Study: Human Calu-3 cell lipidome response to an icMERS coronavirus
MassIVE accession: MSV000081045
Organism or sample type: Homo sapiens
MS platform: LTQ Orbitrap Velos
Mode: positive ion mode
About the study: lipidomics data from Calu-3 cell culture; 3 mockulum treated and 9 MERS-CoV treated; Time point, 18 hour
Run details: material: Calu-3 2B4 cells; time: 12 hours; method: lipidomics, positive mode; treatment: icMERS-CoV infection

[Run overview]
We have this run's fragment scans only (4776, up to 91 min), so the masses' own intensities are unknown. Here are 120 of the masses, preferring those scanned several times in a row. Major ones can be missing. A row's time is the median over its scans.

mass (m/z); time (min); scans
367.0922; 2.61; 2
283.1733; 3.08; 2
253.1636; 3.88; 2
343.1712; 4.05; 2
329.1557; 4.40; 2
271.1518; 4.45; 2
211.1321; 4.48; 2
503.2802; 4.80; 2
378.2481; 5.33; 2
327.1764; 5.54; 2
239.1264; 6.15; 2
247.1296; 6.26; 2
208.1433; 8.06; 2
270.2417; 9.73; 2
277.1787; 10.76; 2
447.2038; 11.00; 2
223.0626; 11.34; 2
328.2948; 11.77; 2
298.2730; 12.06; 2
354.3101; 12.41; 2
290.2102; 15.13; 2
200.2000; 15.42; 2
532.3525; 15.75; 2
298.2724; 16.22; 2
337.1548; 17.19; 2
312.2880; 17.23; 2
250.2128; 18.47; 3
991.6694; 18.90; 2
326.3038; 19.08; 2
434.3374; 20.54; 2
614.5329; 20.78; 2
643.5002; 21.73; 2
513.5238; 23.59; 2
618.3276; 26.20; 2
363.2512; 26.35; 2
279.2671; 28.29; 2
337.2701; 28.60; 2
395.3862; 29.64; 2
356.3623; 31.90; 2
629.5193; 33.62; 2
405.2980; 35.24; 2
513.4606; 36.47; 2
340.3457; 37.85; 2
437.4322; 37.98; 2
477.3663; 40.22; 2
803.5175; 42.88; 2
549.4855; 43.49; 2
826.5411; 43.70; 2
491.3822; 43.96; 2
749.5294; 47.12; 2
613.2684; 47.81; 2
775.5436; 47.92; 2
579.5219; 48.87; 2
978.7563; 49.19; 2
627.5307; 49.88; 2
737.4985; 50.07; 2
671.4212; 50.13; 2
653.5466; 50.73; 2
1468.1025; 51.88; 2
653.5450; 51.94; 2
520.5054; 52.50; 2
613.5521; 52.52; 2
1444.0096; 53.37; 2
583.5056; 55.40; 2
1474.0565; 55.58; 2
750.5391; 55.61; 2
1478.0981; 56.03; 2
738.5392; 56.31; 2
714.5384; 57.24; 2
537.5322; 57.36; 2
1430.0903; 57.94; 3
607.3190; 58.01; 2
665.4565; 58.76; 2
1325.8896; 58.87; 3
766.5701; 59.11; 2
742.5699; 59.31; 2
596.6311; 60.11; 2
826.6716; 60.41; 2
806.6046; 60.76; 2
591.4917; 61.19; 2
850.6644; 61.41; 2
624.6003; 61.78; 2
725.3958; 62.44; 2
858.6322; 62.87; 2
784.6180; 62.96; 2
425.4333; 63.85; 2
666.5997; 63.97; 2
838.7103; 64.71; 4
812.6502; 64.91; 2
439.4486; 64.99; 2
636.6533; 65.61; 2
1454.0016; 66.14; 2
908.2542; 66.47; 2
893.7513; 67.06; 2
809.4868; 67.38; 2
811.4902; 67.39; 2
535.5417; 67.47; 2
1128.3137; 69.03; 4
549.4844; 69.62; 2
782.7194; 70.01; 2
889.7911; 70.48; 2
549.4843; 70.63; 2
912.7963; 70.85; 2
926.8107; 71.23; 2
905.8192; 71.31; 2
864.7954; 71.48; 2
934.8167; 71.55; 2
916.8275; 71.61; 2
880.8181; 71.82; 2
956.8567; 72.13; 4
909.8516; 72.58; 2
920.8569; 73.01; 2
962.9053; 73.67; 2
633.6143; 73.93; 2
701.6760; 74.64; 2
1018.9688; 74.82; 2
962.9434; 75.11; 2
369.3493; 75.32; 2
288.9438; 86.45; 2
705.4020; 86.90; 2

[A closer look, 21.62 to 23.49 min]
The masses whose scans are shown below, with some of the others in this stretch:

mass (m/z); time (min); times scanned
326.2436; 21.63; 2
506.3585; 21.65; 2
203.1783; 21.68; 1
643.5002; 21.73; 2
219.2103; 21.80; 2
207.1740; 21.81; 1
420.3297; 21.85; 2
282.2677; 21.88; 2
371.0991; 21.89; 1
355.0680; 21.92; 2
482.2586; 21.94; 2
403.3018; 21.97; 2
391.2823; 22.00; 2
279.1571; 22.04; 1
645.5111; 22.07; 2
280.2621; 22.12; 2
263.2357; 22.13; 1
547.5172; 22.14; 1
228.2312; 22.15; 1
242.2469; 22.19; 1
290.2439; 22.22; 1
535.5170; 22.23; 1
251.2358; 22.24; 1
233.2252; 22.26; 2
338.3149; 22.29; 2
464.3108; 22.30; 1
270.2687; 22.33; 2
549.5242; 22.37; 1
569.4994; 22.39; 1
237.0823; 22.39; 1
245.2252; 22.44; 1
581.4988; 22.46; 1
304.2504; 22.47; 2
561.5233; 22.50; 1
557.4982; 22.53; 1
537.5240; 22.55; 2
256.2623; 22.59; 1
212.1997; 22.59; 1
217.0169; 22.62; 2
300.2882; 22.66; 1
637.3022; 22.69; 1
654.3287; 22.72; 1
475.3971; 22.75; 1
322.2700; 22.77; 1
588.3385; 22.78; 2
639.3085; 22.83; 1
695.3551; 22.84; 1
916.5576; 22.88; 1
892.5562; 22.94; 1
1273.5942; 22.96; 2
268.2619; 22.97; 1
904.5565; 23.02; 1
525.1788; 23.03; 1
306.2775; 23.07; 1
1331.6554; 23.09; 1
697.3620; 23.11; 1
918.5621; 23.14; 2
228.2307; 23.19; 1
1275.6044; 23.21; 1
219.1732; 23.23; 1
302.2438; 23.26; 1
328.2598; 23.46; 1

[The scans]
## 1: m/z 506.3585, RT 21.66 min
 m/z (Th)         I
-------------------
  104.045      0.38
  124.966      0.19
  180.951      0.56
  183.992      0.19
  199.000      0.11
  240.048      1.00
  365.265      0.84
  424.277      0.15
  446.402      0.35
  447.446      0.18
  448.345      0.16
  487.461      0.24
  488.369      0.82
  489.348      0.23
Composition C26H53NO6P+; not identified further. A better scan would help confirm this.

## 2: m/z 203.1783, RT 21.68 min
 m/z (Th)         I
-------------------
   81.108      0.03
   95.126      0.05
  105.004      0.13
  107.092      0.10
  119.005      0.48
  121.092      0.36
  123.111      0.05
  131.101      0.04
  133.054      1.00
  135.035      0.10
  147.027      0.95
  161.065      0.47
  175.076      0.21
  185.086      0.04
Composition C15H23+; not identified further. A better scan would help confirm this. Some main peaks are unassigned, so the spectrum may be mixed.

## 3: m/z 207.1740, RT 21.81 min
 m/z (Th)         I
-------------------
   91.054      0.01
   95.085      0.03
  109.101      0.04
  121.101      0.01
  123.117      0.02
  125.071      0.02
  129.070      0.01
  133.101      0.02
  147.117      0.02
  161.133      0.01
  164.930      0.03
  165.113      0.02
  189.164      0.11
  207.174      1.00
C14H23O+; most likely C14H22O as [M+H]+. No structure assigned. Estimated probability 0.85.
Fragment ions:
  207.174 C14H23O+ (precursor)
  189.164 C14H21+ loss of H2O
  161.133 C12H17+ loss of C2H6O
  147.117 C11H15+ loss of C3H8O
  133.101 C10H13+ loss of C4H10O
  123.117 C9H15+ loss of C5H8O
  121.101 C9H13+ loss of C5H10O
  109.101 C8H13+ loss of C6H10O
  95.085 C7H11+
  91.054 C7H7+

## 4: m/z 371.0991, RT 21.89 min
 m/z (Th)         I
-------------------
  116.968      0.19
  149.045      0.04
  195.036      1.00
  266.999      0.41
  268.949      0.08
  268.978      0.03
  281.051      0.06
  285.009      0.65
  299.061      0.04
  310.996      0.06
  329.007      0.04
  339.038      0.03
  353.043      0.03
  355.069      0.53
Reads as siloxane background ion. Estimated probability 0.95.

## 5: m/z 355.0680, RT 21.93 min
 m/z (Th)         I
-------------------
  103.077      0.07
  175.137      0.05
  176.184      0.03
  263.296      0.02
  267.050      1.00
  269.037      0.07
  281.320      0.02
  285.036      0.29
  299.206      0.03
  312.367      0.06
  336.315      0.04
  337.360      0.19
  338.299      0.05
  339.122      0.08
Reads as siloxane background ion. A better scan would help confirm this. Estimated probability 0.93.

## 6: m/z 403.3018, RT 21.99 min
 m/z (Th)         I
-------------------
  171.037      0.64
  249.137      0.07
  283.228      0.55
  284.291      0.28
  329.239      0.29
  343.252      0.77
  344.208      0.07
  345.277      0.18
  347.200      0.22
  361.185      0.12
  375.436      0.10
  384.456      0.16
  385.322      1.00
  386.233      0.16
Best ion formula, uncertain: C22H43O6+. A better scan would help confirm this. Some main peaks are unassigned, so the spectrum may be mixed.

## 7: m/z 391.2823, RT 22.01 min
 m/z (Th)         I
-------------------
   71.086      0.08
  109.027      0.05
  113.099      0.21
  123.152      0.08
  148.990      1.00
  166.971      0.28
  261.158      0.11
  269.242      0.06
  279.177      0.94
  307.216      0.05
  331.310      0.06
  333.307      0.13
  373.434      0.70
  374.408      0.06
Best ion formula, uncertain: C24H39O4+. Some main peaks are unassigned, so the spectrum may be mixed.

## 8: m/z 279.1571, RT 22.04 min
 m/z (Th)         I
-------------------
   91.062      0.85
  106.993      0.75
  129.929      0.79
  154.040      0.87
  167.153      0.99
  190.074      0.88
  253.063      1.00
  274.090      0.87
Composition C16H23O4+; not identified further. A better scan would help confirm this.

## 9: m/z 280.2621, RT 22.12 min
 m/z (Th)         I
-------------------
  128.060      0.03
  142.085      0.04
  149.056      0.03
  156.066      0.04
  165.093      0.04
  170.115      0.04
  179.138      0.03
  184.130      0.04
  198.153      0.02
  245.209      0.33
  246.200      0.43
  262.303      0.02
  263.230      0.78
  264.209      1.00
Composition C18H34NO+; not identified further. A better scan would help confirm this. Some main peaks are unassigned, so the spectrum may be mixed.

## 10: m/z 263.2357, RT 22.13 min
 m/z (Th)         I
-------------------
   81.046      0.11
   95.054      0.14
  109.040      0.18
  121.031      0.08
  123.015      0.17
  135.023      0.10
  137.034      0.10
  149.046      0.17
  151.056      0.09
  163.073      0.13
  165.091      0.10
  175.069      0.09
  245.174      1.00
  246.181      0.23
Best ion formula, uncertain: C18H31O+. A better scan would help confirm this. Some main peaks are unassigned, so the spectrum may be mixed.

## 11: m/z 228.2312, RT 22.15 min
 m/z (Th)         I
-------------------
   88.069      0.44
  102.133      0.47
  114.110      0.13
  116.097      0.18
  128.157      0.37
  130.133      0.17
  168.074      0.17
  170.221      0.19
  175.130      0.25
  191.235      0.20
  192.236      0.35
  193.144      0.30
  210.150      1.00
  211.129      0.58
Best ion formula, uncertain: C14H30NO+. A better scan would help confirm this. Some main peaks are unassigned, so the spectrum may be mixed.

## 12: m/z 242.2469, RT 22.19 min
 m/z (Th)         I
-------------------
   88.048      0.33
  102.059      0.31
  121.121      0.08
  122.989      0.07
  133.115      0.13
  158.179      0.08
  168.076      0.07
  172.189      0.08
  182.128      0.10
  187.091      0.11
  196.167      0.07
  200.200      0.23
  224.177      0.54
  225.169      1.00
Best ion formula, uncertain: C15H32NO+. A better scan would help confirm this. Some main peaks are unassigned, so the spectrum may be mixed.

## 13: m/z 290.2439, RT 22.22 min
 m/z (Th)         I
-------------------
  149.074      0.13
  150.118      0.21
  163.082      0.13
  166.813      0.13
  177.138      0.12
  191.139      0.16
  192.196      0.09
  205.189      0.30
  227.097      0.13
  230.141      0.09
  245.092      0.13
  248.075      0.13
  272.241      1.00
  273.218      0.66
Best ion formula, uncertain: C17H33NNaO+. This ion alone may not settle the call. Some main peaks are unassigned, so the spectrum may be mixed.

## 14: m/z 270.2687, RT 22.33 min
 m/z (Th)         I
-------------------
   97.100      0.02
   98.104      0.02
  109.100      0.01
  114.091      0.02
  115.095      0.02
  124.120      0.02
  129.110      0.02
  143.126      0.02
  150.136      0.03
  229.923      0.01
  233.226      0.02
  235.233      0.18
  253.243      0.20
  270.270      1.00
Neutral losses: NH3 to 253.243, H2O + NH3 to 235.233.

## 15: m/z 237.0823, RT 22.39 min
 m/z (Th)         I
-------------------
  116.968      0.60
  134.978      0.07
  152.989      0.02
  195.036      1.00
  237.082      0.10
Reads as inorganic or metal-containing ion. Estimated probability 0.93.

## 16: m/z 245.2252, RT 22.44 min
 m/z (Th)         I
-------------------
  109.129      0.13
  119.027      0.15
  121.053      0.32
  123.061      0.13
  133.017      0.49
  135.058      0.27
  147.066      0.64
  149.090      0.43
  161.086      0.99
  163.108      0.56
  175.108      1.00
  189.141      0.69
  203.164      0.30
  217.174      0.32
Best ion formula, uncertain: C18H29+. This ion alone may not settle the call. Some main peaks are unassigned, so the spectrum may be mixed.

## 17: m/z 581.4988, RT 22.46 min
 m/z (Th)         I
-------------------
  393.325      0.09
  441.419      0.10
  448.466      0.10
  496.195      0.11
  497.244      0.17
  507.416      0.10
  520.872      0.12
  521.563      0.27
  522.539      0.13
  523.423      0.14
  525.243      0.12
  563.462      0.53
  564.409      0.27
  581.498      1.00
Best ion formula, uncertain: C36H66N2NaO2+. This ion alone may not settle the call.

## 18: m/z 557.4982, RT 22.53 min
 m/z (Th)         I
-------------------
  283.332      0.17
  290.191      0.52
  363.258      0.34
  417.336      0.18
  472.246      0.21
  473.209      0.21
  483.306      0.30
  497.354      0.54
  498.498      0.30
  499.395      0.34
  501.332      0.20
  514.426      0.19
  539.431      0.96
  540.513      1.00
Best ion formula, uncertain: C34H66N2NaO2+. This ion alone may not settle the call. Some main peaks are unassigned, so the spectrum may be mixed.

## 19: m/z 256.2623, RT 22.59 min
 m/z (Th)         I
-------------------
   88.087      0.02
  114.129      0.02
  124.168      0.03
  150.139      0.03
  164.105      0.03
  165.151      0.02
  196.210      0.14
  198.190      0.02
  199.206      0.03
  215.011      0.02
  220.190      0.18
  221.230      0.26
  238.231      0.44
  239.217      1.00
Best ion formula, uncertain: C16H34NO+. Some main peaks are unassigned, so the spectrum may be mixed.

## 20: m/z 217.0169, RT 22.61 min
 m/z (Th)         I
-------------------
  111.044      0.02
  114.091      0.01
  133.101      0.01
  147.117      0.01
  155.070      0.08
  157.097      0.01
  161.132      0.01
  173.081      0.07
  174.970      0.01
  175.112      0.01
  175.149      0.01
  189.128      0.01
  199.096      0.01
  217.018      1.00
Neutral losses: C3H6 to 174.970.

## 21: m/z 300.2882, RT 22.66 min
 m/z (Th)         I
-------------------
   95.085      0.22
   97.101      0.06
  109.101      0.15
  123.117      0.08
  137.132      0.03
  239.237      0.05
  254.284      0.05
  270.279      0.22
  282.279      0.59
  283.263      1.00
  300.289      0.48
[M+H]+ of C18H37NO2; probably Palmitoylethanolamide, CCCCCCCCCCCCCCCC(=O)NCCO or a near isomer. Estimated probability 0.73. Class: Organonitrogen compounds.
Fragment ions:
  300.289 C18H38NO2+ (precursor)
  283.263 C18H35O2+ loss of NH3
  282.279 C18H36NO+ loss of H2O
  270.279 C17H36NO+ loss of CH2O
  254.284 C17H36N+ loss of CH2O2
  239.237 C16H31O+ loss of C2H7NO
  123.117 C9H15+
  109.101 C8H13+
  97.101 C7H13+
  95.085 C7H11+

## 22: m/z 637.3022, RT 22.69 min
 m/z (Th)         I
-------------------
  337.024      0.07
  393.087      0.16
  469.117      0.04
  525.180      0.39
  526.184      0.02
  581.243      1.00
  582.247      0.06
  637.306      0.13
Best ion formula, uncertain: C33H51O8P2+. This ion alone may not settle the call. Estimated probability 0.65.
Fragment ions:
  637.306 C33H51O8P2+ (precursor)
  581.243 C29H43O8P2+ loss of C4H8
  525.180 C25H35O8P2+
  469.117 C21H27O8P2+
  393.087 C15H23O8P2+

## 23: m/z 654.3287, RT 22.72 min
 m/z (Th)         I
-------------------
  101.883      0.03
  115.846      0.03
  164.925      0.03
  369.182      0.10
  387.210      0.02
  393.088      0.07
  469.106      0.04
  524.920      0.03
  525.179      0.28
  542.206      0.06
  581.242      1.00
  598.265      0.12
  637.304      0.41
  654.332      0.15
Best ion formula, uncertain: C33H54NO8P2+. Estimated probability 0.58.
Chance of each structure for C33H50O8P2 [M+NH4]+:
  CC(C)(C)c1ccc(OP2(=O)OCC3(CO2)COP(=O)(Oc2ccc(C(C)(C)C)cc2C(C)(C)C)OC3)c(C(C)(C)C)c1, p=33%
  something else, p=67%
Fragment ions:
  654.332 C33H54NO8P2+ (precursor)
  637.304 C33H51O8P2+ loss of NH3
  581.242 C29H43O8P2+ loss of C4H11N
  542.206 C25H38NO8P2+
  525.179 C25H35O8P2+
  369.182 C19H30O5P+

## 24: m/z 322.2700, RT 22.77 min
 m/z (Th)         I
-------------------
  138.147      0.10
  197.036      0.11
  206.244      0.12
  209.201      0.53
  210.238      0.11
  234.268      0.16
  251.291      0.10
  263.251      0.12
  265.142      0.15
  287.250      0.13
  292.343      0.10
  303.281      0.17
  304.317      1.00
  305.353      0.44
Composition C18H37NNaO2+; not identified further. This ion alone may not settle the call.

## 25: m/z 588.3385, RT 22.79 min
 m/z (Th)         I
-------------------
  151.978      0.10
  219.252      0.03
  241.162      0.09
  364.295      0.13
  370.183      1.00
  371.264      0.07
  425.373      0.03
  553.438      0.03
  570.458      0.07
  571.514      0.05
Best ion formula, uncertain: C33H47N3NaO5+. A better scan would help confirm this.

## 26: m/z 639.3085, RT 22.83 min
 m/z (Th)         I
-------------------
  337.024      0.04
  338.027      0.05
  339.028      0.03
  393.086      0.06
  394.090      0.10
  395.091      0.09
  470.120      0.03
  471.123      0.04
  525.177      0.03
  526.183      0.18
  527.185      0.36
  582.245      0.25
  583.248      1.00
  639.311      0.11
Neutral losses: C4H8 to 583.248. Tentative formulas, best first: C31H47N2O12+ 0.09.

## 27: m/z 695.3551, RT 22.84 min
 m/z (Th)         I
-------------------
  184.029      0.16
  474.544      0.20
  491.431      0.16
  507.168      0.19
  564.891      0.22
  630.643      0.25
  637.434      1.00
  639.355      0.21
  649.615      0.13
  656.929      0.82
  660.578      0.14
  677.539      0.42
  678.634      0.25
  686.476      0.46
Best ion formula, uncertain: C35H57N2O8P2+. This ion alone may not settle the call. Some main peaks are unassigned, so the spectrum may be mixed.

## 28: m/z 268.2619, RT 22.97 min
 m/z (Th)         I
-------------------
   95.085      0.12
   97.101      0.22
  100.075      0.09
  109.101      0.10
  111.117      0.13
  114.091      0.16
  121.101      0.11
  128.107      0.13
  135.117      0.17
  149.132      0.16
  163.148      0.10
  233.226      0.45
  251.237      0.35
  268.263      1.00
A weak lead: FA 17:1 amide, C17H33NO, [M+H]+. Estimated probability 0.57.
Fragment ions:
  268.263 C17H34NO+ (precursor)
  251.237 C17H31O+ loss of NH3
  233.226 C17H29+ loss of H2O + NH3
  135.117 C10H15+
  128.107 C7H14NO+
  121.101 C9H13+
  114.091 C6H12NO+
  111.117 C8H15+
  109.101 C8H13+
  100.075 C5H10NO+
  97.101 C7H13+
  95.085 C7H11+

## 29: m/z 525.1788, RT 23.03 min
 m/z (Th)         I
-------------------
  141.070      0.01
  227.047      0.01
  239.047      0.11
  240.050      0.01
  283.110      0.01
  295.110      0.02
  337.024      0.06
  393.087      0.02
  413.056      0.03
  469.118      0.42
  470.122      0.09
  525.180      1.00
C25H35O8P2+; most likely C25H34O8P2 as [M+H]+. No structure assigned. Estimated probability 0.75.
Chance of each structure for C25H34O8P2 [M+H]+:
  CC(C)(C)c1ccc(OP2(=O)OCC3(CO2)COP(=O)(Oc2ccc(C(C)(C)C)cc2)OC3)cc1 (in silico), p=12%
  CC(C)(C)c1ccccc1OP1(=O)OCC2(CO1)COP(=O)(Oc1ccccc1C(C)(C)C)OC2 (in silico), p=5%
  something else, p=83%
Fragment ions:
  525.180 C25H35O8P2+ (precursor)
  469.118 C21H27O8P2+ loss of C4H8
  413.056 C17H19O8P2+
  337.024 C11H15O8P2+
  239.047 C11H12O4P+

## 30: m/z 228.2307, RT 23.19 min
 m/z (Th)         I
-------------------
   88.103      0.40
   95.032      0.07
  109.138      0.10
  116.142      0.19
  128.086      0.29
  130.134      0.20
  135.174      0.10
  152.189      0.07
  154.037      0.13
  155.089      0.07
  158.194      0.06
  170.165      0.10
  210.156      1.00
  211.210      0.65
Best ion formula, uncertain: C14H30NO+. A better scan would help confirm this. Some main peaks are unassigned, so the spectrum may be mixed.

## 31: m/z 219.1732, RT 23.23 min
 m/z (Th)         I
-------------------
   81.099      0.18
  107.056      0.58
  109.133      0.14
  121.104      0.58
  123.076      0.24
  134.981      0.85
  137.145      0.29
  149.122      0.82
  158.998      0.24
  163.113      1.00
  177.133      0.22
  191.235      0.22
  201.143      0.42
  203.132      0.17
Best ion formula, uncertain: C15H23O+. Some main peaks are unassigned, so the spectrum may be mixed.

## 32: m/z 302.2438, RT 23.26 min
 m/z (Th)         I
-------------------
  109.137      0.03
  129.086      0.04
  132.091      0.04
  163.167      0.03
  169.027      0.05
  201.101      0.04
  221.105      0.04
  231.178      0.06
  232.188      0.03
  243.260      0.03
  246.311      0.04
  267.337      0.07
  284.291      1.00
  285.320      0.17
Composition C18H33NNaO+; not identified further. This ion alone may not settle the call. Some main peaks are unassigned, so the spectrum may be mixed.

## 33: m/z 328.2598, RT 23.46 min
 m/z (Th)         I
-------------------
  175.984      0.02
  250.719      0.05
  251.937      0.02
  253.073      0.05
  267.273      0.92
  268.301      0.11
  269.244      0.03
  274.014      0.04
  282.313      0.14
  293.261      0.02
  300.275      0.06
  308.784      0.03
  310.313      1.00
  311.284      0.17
Composition C20H35NNaO+; not identified further. This ion alone may not settle the call. Some main peaks are unassigned, so the spectrum may be mixed.

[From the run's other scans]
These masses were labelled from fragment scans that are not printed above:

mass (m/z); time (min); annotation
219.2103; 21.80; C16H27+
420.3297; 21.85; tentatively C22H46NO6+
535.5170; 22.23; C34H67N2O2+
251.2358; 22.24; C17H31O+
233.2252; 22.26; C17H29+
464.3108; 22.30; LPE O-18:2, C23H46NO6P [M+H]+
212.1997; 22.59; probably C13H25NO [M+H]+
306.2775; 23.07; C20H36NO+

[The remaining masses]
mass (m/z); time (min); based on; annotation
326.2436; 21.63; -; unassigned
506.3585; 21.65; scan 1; probably C26H53NO6P+
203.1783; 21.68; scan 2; probably C15H23+ (the spectrum may be mixed)
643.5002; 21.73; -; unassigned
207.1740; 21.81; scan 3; probably C14H22O [M+H]+
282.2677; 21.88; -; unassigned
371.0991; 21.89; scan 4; probably a siloxane background ion
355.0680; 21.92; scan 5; probably a siloxane background ion
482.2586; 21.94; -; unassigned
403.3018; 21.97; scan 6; tentatively C22H43O6+ (the spectrum may be mixed)
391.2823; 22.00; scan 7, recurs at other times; tentatively C24H39O4+ (the spectrum may be mixed) (perhaps background, or a peak's tail)
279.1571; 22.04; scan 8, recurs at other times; probably C16H23O4+ (perhaps background, or a peak's tail)
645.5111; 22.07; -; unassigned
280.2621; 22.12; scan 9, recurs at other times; probably C18H34NO+ (the spectrum may be mixed) (perhaps background, or a peak's tail)
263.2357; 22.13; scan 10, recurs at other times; tentatively C18H31O+ (the spectrum may be mixed) (perhaps background, or a peak's tail)
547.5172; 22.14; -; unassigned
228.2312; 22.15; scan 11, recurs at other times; tentatively C14H30NO+ (the spectrum may be mixed) (perhaps background, or a peak's tail)
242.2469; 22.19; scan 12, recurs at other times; tentatively C15H32NO+ (the spectrum may be mixed) (perhaps background, or a peak's tail)
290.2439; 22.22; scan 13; tentatively C17H33NNaO+ (the spectrum may be mixed)
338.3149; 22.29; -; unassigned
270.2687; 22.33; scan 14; unassigned
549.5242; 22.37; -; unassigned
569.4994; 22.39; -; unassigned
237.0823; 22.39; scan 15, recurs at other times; probably an inorganic or metal-containing ion (perhaps background, or a peak's tail)
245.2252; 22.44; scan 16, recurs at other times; tentatively C18H29+ (the spectrum may be mixed) (perhaps background, or a peak's tail)
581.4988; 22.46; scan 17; tentatively C36H66N2NaO2+
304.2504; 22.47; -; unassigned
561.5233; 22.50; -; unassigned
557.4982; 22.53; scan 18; tentatively C34H66N2NaO2+ (the spectrum may be mixed)
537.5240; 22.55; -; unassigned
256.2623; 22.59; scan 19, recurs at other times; tentatively C16H34NO+ (the spectrum may be mixed) (perhaps background, or a peak's tail)
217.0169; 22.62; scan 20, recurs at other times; unassigned (perhaps background, or a peak's tail)
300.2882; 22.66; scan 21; likely Palmitoylethanolamide or an isomer, C18H37NO2 [M+H]+
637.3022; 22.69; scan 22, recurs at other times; tentatively C33H51O8P2+ (perhaps background, or a peak's tail)
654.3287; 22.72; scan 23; tentatively C33H54NO8P2+
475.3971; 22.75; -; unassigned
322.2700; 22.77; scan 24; probably C18H37NNaO2+
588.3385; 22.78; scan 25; tentatively C33H47N3NaO5+
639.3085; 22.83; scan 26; unassigned
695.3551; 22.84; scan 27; tentatively C35H57N2O8P2+ (the spectrum may be mixed)
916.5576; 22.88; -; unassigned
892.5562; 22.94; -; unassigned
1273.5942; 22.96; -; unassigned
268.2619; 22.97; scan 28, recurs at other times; tentatively FA 17:1 amide, C17H33NO [M+H]+, usually a lab contaminant (perhaps background, or a peak's tail)
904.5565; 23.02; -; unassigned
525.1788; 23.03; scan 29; probably C25H34O8P2 [M+H]+
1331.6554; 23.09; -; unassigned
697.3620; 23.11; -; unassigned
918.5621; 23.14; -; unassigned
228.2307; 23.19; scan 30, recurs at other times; tentatively C14H30NO+ (the spectrum may be mixed) (perhaps background, or a peak's tail)
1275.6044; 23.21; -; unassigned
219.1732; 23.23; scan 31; tentatively C15H23O+ (the spectrum may be mixed)
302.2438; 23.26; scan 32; probably C18H33NNaO+ (the spectrum may be mixed)
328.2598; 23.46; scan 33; probably C20H35NNaO+ (the spectrum may be mixed)